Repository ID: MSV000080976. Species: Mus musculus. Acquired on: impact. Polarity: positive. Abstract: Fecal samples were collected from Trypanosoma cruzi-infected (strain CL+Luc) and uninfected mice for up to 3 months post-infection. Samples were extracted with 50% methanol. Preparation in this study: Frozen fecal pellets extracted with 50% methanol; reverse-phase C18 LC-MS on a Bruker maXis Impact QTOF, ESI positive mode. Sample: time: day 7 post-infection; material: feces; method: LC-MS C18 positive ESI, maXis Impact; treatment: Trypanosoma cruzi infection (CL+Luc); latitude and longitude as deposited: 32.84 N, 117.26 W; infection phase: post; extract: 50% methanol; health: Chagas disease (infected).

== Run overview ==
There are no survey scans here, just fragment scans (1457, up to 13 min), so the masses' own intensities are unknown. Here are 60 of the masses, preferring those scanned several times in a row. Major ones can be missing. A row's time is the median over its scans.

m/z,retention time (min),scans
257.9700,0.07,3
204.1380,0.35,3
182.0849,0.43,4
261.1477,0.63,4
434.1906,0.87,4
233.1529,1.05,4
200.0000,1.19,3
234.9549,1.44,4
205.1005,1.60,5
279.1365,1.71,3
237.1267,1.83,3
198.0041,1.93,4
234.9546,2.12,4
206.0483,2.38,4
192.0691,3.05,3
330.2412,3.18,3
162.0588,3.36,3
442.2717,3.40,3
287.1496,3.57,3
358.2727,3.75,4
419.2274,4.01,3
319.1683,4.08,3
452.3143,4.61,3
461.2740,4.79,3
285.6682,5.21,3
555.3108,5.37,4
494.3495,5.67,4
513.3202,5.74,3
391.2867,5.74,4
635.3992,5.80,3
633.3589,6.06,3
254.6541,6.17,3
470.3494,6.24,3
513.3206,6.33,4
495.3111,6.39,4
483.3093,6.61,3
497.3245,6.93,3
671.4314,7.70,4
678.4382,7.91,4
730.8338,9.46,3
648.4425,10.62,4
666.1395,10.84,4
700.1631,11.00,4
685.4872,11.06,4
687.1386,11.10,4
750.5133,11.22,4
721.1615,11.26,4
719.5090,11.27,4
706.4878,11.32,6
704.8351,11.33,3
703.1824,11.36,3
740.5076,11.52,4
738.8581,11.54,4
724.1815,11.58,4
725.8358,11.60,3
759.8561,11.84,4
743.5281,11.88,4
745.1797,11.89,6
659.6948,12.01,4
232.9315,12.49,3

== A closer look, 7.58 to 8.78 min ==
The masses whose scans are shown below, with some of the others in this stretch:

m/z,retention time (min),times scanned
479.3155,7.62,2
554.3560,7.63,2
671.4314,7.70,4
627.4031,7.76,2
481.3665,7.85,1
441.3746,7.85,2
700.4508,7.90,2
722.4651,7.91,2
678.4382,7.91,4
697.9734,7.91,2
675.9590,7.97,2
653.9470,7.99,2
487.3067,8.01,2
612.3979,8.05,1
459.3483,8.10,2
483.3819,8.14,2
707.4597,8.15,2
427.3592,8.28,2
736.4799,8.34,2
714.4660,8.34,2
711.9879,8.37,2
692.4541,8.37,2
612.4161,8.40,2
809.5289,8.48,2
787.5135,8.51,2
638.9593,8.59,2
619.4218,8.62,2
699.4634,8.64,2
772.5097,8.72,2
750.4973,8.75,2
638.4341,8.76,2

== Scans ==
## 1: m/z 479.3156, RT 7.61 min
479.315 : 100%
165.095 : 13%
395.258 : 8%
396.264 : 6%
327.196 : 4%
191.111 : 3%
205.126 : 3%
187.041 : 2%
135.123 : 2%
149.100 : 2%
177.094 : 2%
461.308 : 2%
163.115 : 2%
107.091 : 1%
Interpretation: C29H44NaO4+; most likely C29H44O4 as [M+Na]+. No structure assigned.

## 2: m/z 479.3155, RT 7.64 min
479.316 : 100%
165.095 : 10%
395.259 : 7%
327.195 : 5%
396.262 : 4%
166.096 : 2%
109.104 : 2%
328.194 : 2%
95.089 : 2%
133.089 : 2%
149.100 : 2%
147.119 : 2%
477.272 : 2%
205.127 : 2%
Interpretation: C29H44NaO4+; most likely C29H44O4 as [M+Na]+. No structure assigned.

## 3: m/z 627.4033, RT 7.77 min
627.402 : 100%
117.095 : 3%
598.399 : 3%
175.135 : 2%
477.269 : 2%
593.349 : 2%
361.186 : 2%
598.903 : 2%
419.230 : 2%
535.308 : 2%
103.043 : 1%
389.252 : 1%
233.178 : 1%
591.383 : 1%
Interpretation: Neutral losses: 2 H2O to 591.383.

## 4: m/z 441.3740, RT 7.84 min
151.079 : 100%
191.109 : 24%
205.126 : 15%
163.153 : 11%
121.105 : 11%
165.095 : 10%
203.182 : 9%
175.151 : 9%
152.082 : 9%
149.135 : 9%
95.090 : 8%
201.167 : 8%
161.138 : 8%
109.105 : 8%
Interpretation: Best ion formula, uncertain: C30H49O2+. Much of the strong signal is not assigned to this ion.

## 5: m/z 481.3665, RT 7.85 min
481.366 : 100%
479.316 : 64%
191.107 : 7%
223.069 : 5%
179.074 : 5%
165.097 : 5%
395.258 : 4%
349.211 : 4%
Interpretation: Best ion formula, uncertain: C30H50NaO3+. Another ion of the same compound would help confirm this.

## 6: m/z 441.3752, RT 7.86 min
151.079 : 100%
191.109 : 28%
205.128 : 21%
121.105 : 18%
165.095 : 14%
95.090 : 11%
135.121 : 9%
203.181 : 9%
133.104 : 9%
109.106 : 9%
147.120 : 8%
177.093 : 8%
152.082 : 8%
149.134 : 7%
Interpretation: Best ion formula, uncertain: C30H49O2+. Much of the strong signal is not assigned to this ion.

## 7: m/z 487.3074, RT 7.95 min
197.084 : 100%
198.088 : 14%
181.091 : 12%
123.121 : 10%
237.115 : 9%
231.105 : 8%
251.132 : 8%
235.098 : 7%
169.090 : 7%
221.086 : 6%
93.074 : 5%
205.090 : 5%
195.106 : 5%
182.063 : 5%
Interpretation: Best ion formula, uncertain: C29H43O6+. This scan alone may not settle the call. Much of the strong signal is not assigned to this ion.

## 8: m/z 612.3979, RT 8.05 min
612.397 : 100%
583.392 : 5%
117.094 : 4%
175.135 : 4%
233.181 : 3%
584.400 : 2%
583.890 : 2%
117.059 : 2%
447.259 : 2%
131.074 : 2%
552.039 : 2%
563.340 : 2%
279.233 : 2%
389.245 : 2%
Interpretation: Unknown.

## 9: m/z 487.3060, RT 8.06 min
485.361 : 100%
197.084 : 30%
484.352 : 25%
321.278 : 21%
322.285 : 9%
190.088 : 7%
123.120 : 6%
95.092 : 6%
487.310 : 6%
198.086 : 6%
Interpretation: Composition C29H43O6+; not identified further. This scan alone may not settle the call. Much of the strong signal is not assigned to this ion.

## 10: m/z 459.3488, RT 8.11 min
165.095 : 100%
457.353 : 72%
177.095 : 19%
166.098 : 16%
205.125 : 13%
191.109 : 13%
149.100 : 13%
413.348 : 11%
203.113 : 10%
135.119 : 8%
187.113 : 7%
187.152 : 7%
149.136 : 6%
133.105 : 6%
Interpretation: Composition C29H47O4+; not identified further. This scan alone may not settle the call. Much of the strong signal is not assigned to this ion.

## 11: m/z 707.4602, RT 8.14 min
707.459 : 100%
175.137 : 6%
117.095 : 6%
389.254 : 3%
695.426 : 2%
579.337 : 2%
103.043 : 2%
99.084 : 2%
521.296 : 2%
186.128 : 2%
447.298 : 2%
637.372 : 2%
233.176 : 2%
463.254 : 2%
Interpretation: Best ion formula, uncertain: C34H68NaO13+. This scan alone may not settle the call.

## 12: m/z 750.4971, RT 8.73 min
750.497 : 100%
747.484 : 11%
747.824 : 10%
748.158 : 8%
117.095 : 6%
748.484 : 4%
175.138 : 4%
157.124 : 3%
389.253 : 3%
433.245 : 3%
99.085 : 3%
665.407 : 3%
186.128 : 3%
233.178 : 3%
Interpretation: Unassigned.

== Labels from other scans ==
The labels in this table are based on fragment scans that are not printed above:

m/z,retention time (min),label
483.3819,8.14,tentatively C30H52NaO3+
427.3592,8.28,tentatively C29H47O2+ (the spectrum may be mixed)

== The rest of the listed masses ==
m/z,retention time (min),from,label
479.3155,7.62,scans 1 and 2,probably C29H44O4 [M+Na]+
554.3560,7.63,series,"probably a PEG-type polymer or detergent, in a series with steps of C2H4O"
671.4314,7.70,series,"probably a PEG-type polymer or detergent, in a series with steps of C2H4O"
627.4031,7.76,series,"probably a PEG-type polymer or detergent, in a series with steps of C2H4O"
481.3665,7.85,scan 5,tentatively C30H50NaO3+
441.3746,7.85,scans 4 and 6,tentatively C30H49O2+ (the spectrum may be mixed)
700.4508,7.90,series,"probably a PEG-type polymer or detergent, in a series with steps of C2H4O"
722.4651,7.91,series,"probably a PEG-type polymer or detergent, in a series with steps of C2H4O"
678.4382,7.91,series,"probably a PEG-type polymer or detergent, in a series with steps of C2H4O"
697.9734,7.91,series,"probably a PEG-type polymer or detergent, in a series with steps of C2H4O"
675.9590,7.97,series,"probably a PEG-type polymer or detergent, in a series with steps of C2H4O"
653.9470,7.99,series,"probably a PEG-type polymer or detergent, in a series with steps of C2H4O"
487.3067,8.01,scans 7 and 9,tentatively C29H43O6+ (the spectrum may be mixed)
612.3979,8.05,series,"probably a PEG-type polymer or detergent, in a series with steps of C2H4O"
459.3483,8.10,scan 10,probably C29H47O4+ (the spectrum may be mixed)
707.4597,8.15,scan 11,"tentatively C34H68NaO13+, in a PEG-type series, so probably a contaminant"
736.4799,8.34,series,"probably a PEG-type polymer or detergent, in a series with steps of C2H4O"
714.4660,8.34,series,"probably a PEG-type polymer or detergent, in a series with steps of C2H4O"
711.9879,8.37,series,"probably a PEG-type polymer or detergent, in a series with steps of C2H4O"
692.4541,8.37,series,"probably a PEG-type polymer or detergent, in a series with steps of C2H4O"
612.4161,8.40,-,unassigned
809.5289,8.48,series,"probably a PEG-type polymer or detergent, in a series with steps of C2H4O"
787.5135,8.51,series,"probably a PEG-type polymer or detergent, in a series with steps of C2H4O"
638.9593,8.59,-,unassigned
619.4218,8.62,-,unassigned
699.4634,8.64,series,"probably a PEG-type polymer or detergent, in a series with steps of C2H4O"
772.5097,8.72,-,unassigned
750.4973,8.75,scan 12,unassigned
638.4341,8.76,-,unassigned